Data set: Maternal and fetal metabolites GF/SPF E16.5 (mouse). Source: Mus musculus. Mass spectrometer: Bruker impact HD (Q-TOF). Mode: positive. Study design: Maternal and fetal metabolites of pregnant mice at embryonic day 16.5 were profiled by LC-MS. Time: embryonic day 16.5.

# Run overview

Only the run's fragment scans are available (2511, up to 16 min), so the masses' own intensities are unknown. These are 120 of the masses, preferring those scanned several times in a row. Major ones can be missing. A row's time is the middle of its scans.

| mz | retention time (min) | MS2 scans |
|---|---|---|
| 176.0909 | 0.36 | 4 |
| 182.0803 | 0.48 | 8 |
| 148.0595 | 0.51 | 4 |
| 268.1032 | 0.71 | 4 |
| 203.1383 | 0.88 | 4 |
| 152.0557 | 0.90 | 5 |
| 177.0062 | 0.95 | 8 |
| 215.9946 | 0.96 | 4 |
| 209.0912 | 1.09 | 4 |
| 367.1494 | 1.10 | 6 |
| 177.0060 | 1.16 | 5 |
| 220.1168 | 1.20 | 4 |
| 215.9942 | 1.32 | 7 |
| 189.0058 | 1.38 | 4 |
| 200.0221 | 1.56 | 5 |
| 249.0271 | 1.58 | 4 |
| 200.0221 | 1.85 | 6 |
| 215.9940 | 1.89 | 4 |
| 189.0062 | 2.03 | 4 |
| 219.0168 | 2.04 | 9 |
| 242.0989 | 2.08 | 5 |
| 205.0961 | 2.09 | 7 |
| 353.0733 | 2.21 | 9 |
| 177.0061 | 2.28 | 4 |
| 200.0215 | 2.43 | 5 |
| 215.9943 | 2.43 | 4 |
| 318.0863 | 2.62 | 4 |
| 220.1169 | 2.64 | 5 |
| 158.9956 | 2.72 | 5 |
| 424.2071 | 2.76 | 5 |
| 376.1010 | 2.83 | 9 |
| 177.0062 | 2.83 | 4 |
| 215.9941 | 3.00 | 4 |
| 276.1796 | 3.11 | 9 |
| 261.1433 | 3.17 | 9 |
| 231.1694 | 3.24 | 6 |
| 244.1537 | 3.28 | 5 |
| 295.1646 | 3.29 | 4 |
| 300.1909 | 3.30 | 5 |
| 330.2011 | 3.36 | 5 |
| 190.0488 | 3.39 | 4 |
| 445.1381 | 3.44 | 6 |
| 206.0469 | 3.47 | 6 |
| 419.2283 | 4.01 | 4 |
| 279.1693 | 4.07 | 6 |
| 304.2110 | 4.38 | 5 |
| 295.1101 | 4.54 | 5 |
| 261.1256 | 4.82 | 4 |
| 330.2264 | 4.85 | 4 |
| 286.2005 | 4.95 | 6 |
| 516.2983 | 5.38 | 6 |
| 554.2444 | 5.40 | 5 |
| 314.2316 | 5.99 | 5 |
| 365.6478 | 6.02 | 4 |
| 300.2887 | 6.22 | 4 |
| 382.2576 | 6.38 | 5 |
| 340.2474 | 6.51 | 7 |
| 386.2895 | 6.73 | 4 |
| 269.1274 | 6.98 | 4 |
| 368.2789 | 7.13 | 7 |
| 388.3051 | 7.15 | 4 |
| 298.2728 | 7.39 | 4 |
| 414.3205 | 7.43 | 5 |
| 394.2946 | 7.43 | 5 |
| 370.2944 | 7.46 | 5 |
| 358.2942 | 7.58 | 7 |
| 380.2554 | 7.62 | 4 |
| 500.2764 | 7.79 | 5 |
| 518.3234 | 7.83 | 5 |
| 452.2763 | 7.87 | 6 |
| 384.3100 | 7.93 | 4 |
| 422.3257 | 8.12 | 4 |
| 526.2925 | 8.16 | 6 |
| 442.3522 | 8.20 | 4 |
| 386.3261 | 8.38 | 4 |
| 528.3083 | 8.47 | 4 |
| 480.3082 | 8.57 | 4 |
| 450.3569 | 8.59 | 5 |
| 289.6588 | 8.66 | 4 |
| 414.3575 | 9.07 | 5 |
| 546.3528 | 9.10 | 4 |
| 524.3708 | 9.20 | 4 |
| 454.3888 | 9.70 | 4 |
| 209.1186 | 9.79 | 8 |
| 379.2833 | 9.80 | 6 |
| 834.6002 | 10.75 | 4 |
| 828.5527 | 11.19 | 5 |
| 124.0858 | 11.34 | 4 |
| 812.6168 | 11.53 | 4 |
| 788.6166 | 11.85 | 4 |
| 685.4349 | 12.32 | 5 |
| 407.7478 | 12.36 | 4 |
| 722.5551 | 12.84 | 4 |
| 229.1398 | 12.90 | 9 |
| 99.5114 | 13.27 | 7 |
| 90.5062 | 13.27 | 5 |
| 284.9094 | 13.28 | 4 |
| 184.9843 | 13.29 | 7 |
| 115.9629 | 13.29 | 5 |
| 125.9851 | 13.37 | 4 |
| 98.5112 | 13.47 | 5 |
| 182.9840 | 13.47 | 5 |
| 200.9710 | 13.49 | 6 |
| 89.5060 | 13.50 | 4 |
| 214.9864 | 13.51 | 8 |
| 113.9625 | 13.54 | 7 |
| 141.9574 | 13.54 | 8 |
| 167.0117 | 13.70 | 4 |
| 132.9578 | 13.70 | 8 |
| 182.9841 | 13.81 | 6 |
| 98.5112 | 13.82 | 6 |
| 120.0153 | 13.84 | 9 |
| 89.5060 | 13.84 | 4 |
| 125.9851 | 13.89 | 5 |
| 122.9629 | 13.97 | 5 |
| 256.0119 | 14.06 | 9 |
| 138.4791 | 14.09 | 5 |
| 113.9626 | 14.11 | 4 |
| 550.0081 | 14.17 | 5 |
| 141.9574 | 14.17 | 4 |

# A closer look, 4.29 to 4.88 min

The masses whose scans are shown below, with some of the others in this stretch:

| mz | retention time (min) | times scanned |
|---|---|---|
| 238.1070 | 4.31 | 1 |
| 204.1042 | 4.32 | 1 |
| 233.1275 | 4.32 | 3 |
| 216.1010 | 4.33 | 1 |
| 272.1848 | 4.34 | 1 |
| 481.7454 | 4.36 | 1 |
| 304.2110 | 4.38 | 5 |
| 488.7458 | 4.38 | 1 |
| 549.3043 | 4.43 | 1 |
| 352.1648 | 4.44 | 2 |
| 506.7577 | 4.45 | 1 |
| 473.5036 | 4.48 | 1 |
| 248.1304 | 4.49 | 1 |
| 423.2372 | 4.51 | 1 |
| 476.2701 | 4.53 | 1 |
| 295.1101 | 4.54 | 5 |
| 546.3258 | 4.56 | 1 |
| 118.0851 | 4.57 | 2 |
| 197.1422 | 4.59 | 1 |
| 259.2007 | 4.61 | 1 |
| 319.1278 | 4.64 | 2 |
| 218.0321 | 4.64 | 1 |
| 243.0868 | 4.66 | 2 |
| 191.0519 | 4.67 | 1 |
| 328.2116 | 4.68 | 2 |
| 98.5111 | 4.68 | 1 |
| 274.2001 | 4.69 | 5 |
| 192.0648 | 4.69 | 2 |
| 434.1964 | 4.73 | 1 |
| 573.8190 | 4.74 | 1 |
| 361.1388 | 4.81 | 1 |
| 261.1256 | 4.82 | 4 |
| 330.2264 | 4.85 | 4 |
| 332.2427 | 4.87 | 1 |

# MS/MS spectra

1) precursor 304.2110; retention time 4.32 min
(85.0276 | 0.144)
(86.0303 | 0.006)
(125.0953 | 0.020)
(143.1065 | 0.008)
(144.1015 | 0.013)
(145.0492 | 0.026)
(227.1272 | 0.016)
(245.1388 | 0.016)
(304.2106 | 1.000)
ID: Fragments are those of a acylcarnitine. Mass fits CAR 8:0;O, C15H29NO5, as [M+H]+.
Assigned peaks:
  85.0276 C4H5O2+
  125.0953 C8H13O+
  143.1065 C8H15O2+
  144.1015 C7H14NO2+
  145.0492 C6H9O4+
  227.1272 C12H19O4+
  245.1388 C12H21O5+ (C3H9N lost)
  304.2106 C15H30NO5+ precursor

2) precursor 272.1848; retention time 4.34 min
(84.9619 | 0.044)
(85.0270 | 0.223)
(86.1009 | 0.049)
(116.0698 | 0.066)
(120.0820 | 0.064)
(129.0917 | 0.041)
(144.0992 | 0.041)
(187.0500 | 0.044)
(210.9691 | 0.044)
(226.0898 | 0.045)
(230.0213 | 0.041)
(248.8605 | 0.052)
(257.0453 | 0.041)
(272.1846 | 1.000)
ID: Lipid: CAR 7:1 (C14H25NO4, [M+H]+).
Assigned peaks:
  85.0270 C4H5O2+
  116.0698 C5H10NO2+
  272.1846 C14H26NO4+ precursor

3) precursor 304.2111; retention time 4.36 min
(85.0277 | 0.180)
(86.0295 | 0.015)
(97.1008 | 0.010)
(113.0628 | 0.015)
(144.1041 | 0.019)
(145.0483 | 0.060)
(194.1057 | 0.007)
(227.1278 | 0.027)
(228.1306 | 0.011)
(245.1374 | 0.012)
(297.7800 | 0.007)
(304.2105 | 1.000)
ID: The ion is C15H30NO5+. Confidence 0.96.
Assigned peaks:
  85.0277 C4H5O2+
  97.1008 C7H13+
  145.0483 C6H9O4+
  227.1278 C12H19O4+
  245.1374 C12H21O5+ (C3H9N lost)
  304.2105 C15H30NO5+ precursor

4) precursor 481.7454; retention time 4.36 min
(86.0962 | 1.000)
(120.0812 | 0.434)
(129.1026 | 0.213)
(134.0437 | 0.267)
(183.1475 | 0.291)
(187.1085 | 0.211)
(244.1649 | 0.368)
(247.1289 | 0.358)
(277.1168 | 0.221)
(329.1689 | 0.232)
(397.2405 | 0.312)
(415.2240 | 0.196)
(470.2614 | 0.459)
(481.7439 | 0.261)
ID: By mass alone: 129.1026 C6H13N2O+, 86.0962 C5H12N+. Often a marker: 86.0962 (leucine or isoleucine immonium); isomers are possible.

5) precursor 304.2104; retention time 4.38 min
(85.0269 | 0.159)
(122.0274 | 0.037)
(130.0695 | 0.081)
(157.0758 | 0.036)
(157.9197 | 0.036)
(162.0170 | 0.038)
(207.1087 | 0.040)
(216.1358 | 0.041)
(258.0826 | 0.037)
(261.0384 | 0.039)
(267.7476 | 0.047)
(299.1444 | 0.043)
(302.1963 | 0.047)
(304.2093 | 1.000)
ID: The ion is C15H30NO5+. A better scan would help confirm this.

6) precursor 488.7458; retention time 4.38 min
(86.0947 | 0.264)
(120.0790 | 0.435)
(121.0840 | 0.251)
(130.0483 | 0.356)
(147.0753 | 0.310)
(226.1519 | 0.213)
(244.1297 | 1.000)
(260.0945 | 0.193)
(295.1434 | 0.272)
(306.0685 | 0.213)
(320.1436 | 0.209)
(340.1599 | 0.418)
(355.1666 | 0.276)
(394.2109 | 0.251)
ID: By mass alone: 121.0840 C5H13O3+, 86.0947 C5H12N+. Often a marker: 86.0947 (leucine or isoleucine immonium); isomers are possible.

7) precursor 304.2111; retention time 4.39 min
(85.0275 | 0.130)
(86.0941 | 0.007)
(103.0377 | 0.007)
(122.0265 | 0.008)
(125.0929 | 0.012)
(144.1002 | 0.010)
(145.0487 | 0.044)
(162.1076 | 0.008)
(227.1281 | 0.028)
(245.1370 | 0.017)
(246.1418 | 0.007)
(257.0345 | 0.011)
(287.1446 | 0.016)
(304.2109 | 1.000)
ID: Fragments are those of a acylcarnitine. Mass fits CAR 8:0;O, C15H29NO5, as [M+H]+.
Assigned peaks:
  85.0275 C4H5O2+
  103.0377 C4H7O3+
  144.1002 C7H14NO2+
  145.0487 C6H9O4+
  227.1281 C12H19O4+
  245.1370 C12H21O5+ (C3H9N lost)
  304.2109 C15H30NO5+ precursor

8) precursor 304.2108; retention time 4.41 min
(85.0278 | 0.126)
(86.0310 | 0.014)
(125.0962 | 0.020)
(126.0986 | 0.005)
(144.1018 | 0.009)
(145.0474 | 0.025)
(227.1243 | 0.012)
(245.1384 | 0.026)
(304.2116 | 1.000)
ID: [M+H]+ of CAR 8:0;O, C15H29NO5 (rule-based lipid annotation).
Assigned peaks:
  85.0278 C4H5O2+
  125.0962 C8H13O+
  144.1018 C7H14NO2+
  145.0474 C6H9O4+
  227.1243 C12H19O4+
  245.1384 C12H21O5+ (C3H9N lost)
  304.2116 C15H30NO5+ precursor

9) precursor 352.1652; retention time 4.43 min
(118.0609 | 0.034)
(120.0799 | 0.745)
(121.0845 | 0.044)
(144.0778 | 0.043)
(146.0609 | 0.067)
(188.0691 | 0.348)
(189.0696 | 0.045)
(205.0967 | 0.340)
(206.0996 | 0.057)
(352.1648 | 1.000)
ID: [M+H]+ of H-phe-trp-oh (C20H21N3O3); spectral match. O=C(O)C(Cc1c[nH]c2ccccc12)NC(=O)C(N)Cc1ccccc1.
Assigned peaks:
  120.0799 C8H10N+ phenylalanine immonium
  188.0691 C11H10NO2+ from *C(Cc1c[nH]c2ccccc12)C(=O)O
  205.0967 C11H13N2O2+ from *NC(Cc1c[nH]c2ccccc12)C(=O)O
  352.1648 C20H22N3O3+ precursor

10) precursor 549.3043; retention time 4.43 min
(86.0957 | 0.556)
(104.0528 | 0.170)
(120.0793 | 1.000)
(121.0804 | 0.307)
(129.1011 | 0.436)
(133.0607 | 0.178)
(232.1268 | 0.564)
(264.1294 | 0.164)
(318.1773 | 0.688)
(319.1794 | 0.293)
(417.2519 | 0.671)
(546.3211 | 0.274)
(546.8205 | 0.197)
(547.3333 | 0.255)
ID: By mass alone: 86.0957 C5H12N+. Often a marker: 86.0957 (leucine or isoleucine immonium); isomers are possible.

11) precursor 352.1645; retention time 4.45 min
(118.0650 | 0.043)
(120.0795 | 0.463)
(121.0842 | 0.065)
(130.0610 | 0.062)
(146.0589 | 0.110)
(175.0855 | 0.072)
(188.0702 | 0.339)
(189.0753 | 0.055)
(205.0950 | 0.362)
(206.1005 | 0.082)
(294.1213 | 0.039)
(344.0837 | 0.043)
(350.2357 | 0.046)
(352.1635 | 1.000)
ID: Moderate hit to H-phe-trp-oh, NC(Cc1ccccc1)C(=O)NC(Cc1c[nH]c2ccccc12)C(=O)O; C20H21N3O3 as [M+H]+. The formula is firmer than the structure.
Assigned peaks:
  118.0650 C8H8N+
  120.0795 C8H10N+
  130.0610 C4H8N3O2+
  146.0589 C9H8NO+
  175.0855 C10H11N2O+
  188.0702 C11H10NO2+
  205.0950 C11H13N2O2+
  352.1635 C20H22N3O3+ precursor

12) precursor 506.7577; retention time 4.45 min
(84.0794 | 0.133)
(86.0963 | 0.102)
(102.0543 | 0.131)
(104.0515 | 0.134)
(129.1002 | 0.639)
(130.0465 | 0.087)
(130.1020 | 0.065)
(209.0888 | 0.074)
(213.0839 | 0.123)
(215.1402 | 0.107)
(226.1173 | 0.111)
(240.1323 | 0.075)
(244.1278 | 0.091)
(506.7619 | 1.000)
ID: By mass alone: 102.0543 C4H8NO2+, 86.0963 C5H12N+, 84.0794 C5H10N+. Often a marker: 86.0963 (leucine or isoleucine immonium), 84.0794 (lysine or pipecolate immonium); isomers are possible.

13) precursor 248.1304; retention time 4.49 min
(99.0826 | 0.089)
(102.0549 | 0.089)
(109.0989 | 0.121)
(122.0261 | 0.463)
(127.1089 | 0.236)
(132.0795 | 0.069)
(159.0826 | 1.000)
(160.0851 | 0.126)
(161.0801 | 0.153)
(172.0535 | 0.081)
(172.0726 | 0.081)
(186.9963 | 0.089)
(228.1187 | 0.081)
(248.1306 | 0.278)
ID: Ion formula probably C11H22NO3S+. Confidence 0.59.
Assigned peaks:
  102.0549 C4H8NO2+
  122.0261 C3H8NO2S+
  132.0795 C9H10N+
  159.0826 C8H15OS+ (C3H7NO2 lost)
  248.1306 C11H22NO3S+ precursor

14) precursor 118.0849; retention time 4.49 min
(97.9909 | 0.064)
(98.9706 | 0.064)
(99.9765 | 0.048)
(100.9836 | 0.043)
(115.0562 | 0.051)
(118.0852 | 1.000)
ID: The ion is C5H12NO2+. A better scan would help confirm this.

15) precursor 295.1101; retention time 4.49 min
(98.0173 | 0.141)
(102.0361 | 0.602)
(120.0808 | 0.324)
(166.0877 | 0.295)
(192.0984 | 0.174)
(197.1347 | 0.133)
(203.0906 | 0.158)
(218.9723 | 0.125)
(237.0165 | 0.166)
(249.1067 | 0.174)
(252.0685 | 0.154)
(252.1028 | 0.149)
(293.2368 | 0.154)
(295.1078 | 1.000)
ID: Losses from the precursor: HNCO to 252.1028. By mass alone: 120.0808 C8H10N+. Often a marker: 120.0808 (phenylalanine immonium); isomers are possible. Candidate ion formulas, none certain: C14H19N2O3S+, score 0.36.

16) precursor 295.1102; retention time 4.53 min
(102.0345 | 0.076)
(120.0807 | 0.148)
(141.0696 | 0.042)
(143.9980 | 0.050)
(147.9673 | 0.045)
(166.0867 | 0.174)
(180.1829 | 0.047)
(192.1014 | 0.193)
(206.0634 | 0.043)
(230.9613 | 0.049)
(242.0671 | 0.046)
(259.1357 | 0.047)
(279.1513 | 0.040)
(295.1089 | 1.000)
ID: Candidate ion formulas, none certain: C14H19N2O3S+, score 0.56. The first would be C14H18N2O3S as [M+H]+. Assuming C14H19N2O3S+: fragments: 206.0634 C11H12NOS+, 192.1014 C11H14NO2+, 166.0867 C9H12NO2+, 141.0696 C11H9+, 120.0807 C8H10N+, 102.0345 C7H4N+.

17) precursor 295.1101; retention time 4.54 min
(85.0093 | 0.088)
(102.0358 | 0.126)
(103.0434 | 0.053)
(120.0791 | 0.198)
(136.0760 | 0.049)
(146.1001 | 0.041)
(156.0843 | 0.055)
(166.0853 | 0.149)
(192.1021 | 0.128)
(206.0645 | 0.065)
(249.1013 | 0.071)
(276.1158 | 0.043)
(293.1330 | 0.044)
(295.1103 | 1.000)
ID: Candidate ion formulas, none certain: C14H19N2O3S+, score 0.64. The first would be C14H18N2O3S as [M+H]+. Assuming C14H19N2O3S+: fragments: 192.1021 C11H14NO2+, 166.0853 C9H12NO2+, 156.0843 C8H14NS+, 136.0760 C8H10NO+, 120.0791 C8H10N+, 102.0358 C4H8NS+, 85.0093 C4H5S+.

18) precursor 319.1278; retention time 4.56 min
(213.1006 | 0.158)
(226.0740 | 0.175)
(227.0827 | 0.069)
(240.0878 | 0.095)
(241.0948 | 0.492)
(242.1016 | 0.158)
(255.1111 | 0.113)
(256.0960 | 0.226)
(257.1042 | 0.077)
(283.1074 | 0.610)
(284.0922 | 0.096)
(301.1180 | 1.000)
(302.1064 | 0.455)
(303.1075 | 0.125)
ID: Ion C16H19N2O5+, likely [M+H]+ of C16H18N2O5; structure open. Confidence 0.83.
Assigned peaks:
  213.1006 C13H13N2O+
  241.0948 C14H13N2O2+ (C2H6O3 lost)
  242.1016 C11H16NO5+ (C5H3N lost)
  255.1111 C15H15N2O2+ (CH2O2 + H2O lost)
  256.0960 C15H14NO3+ (CH5NO2 lost)
  283.1074 C16H15N2O3+ (2 H2O lost)
  284.0922 C16H14NO4+ (H2O + NH3 lost)
  301.1180 C16H17N2O4+ (H2O lost)

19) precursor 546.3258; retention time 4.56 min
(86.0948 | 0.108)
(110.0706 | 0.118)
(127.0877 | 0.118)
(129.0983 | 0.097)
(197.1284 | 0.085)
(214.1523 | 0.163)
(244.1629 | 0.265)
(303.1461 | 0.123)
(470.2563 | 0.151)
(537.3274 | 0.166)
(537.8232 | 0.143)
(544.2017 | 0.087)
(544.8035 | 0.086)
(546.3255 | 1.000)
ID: By mass alone: 86.0948 C5H12N+. Often a marker: 86.0948 (leucine or isoleucine immonium); isomers are possible.

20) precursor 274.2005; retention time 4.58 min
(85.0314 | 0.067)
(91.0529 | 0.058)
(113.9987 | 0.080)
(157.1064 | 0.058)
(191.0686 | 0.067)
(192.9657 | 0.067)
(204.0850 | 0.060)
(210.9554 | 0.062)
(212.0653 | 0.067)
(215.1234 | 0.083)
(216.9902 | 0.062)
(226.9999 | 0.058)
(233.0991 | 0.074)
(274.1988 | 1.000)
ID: Ion formula probably C14H28NO4+. A better scan would help confirm this.

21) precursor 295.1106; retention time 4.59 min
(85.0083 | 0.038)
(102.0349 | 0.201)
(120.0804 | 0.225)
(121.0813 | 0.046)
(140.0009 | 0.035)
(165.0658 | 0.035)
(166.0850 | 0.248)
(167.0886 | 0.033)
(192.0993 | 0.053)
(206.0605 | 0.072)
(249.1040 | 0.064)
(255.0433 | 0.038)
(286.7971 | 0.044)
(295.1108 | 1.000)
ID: Ion formula probably C14H19N2O3S+. Confidence 0.58.
Assigned peaks:
  120.0804 C8H10N+
  165.0658 C8H9N2O2+
  166.0850 C9H12NO2+
  192.0993 C11H14NO2+
  206.0605 C11H12NOS+ (C3H7NO2 lost)
  249.1040 C13H17N2OS+ (CH2O2 lost)
  295.1108 C14H19N2O3S+ precursor
Ranked candidates for C14H18N2O3S [M+H]+:
  CC1NC(C(=O)NC(Cc2ccccc2)C(=O)O)CS1, p=0.15
  not listed, p=0.85

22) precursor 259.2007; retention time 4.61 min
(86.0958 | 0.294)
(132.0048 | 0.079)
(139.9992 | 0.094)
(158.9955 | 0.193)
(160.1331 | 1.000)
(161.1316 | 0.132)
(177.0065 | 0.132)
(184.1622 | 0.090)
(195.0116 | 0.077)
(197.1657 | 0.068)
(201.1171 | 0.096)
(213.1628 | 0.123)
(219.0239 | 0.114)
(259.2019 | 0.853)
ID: By mass alone: 160.1331 C8H18NO2+, 86.0958 C5H12N+. Often a marker: 86.0958 (leucine or isoleucine immonium); isomers are possible.

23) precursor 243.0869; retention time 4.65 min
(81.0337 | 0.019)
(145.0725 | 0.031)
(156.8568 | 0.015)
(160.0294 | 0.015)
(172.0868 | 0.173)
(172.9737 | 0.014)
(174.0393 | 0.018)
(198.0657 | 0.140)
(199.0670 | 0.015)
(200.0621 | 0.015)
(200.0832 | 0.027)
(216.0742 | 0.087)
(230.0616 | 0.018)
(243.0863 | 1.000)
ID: [M+H]+ of C12H10N4O2, probably lumichrome, Cc1cc2nc3[nH]c(=O)[nH]c(=O)c3nc2cc1C. Confidence 0.88.
Assigned peaks:
  81.0337 C5H5O+
  172.0868 C10H10N3+ (C2HNO2 lost)
  198.0657 C11H8N3O+ (CH3NO lost)
  216.0742 C11H10N3O2+ (HCN lost)
  243.0863 C12H11N4O2+ precursor
Ranked candidates for C12H10N4O2 [M+H]+:
  lumichrome, Cc1cc2nc3[nH]c(=O)[nH]c(=O)c3nc2cc1C, p=0.88
  not listed, p=0.12

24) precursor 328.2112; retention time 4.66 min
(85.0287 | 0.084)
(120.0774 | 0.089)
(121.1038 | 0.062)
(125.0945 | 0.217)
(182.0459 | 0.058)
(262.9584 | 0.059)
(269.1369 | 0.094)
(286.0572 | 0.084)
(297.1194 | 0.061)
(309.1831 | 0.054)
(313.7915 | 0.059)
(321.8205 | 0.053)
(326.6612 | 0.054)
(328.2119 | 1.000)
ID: Losses from the precursor: C3H9N to 269.1369. By mass alone: 85.0287 C4H5O2+.

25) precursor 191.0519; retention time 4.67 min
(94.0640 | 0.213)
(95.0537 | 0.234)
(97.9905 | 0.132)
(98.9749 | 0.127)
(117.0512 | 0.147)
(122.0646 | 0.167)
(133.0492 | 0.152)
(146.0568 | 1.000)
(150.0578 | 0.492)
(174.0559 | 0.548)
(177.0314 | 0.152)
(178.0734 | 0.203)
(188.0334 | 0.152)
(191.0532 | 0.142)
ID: Losses from the precursor: C2H2O3 to 117.0512.

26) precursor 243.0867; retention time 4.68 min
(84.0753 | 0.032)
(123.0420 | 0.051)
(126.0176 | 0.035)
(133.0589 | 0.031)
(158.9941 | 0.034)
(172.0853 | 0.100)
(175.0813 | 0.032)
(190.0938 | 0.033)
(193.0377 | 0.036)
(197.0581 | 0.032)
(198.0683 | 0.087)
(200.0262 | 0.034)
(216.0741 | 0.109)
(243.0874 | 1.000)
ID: [M+H]+ of C12H10N4O2; best candidate, uncertain: lumichrome, Cc1cc2nc3[nH]c(=O)[nH]c(=O)c3nc2cc1C.

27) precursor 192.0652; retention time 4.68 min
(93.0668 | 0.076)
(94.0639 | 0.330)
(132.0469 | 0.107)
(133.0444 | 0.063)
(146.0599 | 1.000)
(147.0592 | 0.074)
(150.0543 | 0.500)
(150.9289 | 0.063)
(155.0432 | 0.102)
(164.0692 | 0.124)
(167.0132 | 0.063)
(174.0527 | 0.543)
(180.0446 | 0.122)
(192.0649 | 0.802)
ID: Ion C10H10NO3+, likely [M+H]+ of C10H9NO3; structure open. Confidence 0.84.
Assigned peaks:
  94.0639 C6H8N+ (C4H2O3 lost)
  146.0599 C9H8NO+ (CH2O2 lost)
  150.0543 C8H8NO2+ (C2H2O lost)
  164.0692 C9H10NO2+ (CO lost)
  174.0527 C10H8NO2+ (H2O lost)
  192.0649 C10H10NO3+ precursor

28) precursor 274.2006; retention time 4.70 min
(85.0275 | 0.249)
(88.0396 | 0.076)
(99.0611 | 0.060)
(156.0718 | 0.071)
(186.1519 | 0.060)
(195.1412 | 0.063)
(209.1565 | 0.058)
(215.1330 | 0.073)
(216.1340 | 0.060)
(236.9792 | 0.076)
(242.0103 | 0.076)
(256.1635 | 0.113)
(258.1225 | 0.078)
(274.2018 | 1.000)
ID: Ion formula probably C14H28NO4+. A better scan would help confirm this.

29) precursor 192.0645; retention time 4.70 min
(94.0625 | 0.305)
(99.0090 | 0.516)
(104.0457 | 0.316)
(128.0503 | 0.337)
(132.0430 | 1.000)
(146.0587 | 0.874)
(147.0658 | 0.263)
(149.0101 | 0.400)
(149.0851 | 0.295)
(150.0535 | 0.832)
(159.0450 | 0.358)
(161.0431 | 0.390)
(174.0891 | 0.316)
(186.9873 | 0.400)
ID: Losses from the precursor: C2H2O to 150.0535, CH2O2 to 146.0587, C2H4O2 to 132.0430. Candidate ion formulas, none certain: C10H10NO3+, score 0.83. The first would be C10H9NO3 as [M+H]+. Assuming C10H10NO3+: peaks explained: 150.0535 C8H8NO2+, 146.0587 C9H8NO+, 132.0430 C8H6NO+.

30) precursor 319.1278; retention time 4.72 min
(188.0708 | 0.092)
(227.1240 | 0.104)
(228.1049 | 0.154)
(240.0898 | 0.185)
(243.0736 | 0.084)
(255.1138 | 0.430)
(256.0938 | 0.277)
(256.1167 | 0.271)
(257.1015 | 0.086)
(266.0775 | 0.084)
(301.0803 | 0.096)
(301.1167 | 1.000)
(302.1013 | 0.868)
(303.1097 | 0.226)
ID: Ion formula probably C16H19N2O5+. Confidence 0.61.
Assigned peaks:
  188.0708 C11H10NO2+
  243.0736 C13H11N2O3+ (C3H8O2 lost)
  256.0938 C15H14NO3+ (CH5NO2 lost)
  266.0775 C16H12NO3+ (2 H2O + NH3 lost)
  301.1167 C16H17N2O4+ (H2O lost)
  302.1013 C16H16NO5+ (NH3 lost)

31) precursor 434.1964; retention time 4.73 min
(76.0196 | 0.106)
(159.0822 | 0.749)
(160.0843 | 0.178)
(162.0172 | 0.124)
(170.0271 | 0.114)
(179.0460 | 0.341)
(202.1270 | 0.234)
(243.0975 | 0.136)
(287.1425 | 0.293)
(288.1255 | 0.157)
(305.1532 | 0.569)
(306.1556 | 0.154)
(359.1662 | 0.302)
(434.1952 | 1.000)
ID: Ion C18H32N3O7S+, likely [M+H]+ of C18H31N3O7S; structure open. Confidence 0.91.
Assigned peaks:
  76.0196 C2H6NS+
  159.0822 C8H15OS+
  179.0460 C5H11N2O3S+
  287.1425 C13H23N2O3S+
  288.1255 C13H22NO4S+
  434.1952 C18H32N3O7S+ precursor
Ranked candidates for C18H31N3O7S [M+H]+:
  CCCCCC(=O)CCSCC(NC(=O)CCC(N)C(=O)O)C(=O)NCC(=O)O (in silico), p=0.19
  not listed, p=0.81

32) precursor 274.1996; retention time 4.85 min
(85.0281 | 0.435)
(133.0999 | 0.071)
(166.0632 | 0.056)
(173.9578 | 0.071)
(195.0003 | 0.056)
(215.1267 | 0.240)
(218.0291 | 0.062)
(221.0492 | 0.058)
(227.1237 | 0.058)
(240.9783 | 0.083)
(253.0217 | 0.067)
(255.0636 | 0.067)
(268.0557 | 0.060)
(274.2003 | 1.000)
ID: Ion formula probably C14H28NO4+.

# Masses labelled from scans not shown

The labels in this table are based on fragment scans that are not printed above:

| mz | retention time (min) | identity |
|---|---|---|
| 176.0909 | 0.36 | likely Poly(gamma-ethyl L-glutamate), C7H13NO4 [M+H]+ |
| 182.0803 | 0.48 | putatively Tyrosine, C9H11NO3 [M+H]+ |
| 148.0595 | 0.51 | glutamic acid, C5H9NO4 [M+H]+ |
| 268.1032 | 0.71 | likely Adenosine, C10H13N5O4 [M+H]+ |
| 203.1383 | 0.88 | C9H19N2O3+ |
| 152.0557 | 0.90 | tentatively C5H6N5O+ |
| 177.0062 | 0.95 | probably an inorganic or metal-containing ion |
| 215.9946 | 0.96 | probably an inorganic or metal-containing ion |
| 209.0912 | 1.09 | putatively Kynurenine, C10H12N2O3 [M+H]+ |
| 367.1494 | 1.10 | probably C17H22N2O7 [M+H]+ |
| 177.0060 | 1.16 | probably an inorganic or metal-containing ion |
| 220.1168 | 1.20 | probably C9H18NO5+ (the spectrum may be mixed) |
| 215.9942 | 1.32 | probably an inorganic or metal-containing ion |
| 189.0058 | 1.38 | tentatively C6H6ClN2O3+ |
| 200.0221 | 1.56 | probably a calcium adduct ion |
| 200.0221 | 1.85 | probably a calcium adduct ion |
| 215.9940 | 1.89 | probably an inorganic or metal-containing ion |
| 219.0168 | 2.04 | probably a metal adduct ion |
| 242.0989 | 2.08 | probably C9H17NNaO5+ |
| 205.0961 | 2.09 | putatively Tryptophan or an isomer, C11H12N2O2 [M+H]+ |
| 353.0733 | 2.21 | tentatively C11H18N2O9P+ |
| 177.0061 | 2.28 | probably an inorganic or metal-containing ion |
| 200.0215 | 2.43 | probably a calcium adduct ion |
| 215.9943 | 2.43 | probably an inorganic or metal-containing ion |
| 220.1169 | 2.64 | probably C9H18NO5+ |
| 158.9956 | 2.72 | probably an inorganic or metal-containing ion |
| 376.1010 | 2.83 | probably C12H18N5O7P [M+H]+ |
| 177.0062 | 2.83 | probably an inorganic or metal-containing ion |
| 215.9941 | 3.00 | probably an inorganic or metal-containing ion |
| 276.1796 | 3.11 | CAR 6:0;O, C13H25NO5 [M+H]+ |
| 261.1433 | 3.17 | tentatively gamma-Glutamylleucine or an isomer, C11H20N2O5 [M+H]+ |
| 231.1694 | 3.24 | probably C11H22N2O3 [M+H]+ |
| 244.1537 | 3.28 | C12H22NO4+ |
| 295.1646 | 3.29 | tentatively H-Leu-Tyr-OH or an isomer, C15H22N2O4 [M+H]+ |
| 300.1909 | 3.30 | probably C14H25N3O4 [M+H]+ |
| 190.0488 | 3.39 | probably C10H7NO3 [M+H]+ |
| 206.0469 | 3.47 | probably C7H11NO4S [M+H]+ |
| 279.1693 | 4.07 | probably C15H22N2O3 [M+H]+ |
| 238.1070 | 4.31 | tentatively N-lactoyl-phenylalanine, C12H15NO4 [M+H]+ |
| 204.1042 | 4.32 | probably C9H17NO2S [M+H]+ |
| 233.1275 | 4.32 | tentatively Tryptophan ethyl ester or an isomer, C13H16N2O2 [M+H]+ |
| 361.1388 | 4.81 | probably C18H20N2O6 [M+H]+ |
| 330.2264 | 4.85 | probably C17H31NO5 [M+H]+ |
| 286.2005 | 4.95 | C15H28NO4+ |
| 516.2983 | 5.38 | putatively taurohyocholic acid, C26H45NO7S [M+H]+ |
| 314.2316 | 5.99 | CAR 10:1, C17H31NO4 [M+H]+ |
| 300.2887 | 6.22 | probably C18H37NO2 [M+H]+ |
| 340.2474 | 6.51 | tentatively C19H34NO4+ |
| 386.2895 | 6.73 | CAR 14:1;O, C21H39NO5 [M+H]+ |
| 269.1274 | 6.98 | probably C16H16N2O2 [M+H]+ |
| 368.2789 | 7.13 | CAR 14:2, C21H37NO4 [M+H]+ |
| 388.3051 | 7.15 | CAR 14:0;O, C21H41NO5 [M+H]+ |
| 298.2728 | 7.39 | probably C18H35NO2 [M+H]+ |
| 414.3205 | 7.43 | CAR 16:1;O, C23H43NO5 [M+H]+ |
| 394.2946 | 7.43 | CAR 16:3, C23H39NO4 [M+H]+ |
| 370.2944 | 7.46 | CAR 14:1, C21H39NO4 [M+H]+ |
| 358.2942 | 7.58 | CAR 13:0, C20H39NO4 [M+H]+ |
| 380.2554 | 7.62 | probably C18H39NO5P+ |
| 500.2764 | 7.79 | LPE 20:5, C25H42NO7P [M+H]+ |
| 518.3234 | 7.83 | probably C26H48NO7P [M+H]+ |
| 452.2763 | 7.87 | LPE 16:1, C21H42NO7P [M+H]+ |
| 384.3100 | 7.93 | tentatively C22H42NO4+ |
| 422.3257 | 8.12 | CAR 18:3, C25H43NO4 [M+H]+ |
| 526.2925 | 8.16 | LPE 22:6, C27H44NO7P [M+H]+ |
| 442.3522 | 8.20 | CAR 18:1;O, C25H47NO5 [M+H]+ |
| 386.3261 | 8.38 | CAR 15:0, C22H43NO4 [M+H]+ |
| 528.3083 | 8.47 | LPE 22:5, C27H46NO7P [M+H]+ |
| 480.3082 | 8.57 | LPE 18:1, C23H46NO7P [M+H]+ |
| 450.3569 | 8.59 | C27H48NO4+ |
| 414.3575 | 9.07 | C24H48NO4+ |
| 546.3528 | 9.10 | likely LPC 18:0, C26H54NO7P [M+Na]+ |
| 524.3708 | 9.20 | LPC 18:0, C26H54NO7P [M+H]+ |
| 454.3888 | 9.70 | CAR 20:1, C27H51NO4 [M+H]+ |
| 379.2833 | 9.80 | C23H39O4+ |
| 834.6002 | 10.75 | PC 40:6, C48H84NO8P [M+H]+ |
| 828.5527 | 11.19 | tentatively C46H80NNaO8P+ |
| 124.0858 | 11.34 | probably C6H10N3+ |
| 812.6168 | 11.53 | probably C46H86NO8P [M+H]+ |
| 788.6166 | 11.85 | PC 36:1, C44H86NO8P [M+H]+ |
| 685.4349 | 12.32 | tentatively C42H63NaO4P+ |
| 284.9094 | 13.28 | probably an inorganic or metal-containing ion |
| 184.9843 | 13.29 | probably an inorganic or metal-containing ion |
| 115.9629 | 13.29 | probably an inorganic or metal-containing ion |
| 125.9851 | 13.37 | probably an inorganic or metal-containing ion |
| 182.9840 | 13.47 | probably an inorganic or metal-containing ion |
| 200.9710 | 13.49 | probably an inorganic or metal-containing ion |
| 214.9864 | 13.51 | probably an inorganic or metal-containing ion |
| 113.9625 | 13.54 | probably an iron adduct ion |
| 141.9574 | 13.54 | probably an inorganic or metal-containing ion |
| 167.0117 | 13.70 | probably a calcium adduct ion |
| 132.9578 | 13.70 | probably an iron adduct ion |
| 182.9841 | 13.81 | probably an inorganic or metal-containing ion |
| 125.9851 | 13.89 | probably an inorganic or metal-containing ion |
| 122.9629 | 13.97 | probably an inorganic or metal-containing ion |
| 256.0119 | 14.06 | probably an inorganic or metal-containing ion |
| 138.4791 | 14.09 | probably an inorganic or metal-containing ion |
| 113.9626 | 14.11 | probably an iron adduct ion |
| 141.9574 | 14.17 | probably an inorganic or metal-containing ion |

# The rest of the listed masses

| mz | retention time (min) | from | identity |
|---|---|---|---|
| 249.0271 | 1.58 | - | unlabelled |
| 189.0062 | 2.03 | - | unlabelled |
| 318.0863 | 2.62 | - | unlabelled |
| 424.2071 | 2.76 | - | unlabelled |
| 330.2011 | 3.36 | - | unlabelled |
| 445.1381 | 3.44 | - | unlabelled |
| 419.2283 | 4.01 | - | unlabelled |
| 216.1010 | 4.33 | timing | probably [M+H-NH3]+ of the molecule that gives 233.1275 (tentatively Tryptophan ethyl ester or an isomer) |
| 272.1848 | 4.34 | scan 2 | CAR 7:1, C14H25NO4 [M+H]+ |
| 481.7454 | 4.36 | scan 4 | unlabelled |
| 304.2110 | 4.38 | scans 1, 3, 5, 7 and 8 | CAR 8:0;O, C15H29NO5 [M+H]+ |
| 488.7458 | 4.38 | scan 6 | unlabelled |
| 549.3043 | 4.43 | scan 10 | unlabelled |
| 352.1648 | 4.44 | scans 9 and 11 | putatively H-phe-trp-oh, C20H21N3O3 [M+H]+ |
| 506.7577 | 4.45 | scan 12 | unlabelled |
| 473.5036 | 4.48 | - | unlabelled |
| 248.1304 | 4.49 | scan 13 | tentatively C11H22NO3S+ |
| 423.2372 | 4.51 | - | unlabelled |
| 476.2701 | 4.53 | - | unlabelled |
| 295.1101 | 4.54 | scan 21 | tentatively C14H19N2O3S+ |
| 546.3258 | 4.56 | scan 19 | unlabelled |
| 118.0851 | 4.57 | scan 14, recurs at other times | probably C5H12NO2+ (perhaps background, or a peak's tail) |
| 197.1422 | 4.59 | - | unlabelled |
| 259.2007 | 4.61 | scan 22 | unlabelled |
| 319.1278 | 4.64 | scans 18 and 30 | probably C16H18N2O5 [M+H]+ |
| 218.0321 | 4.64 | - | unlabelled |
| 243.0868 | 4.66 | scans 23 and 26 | likely lumichrome, C12H10N4O2 [M+H]+ |
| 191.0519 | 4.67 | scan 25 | unlabelled |
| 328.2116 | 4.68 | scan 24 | unlabelled |
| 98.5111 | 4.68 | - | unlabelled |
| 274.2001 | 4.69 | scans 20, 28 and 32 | tentatively C14H28NO4+ |
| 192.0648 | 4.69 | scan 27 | probably C10H9NO3 [M+H]+ |
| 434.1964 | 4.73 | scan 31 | probably C18H31N3O7S [M+H]+ |
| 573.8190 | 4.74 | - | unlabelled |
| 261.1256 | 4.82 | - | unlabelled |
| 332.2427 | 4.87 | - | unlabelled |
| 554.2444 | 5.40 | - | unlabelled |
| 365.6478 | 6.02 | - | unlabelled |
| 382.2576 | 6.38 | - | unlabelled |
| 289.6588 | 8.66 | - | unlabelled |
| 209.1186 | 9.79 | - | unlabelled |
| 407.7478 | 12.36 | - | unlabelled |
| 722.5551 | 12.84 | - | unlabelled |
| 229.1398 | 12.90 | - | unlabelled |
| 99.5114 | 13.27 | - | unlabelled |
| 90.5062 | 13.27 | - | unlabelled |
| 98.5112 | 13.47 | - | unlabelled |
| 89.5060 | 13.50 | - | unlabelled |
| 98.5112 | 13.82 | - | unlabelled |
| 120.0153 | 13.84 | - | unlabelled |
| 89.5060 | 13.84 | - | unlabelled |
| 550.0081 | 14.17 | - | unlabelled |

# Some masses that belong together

- At 4.32 min, 2 masses probably come from one molecule, tentatively Tryptophan ethyl ester or an isomer (C13H16N2O2): 233.1275 [M+H]+ and 216.1010 [M+H-NH3]+.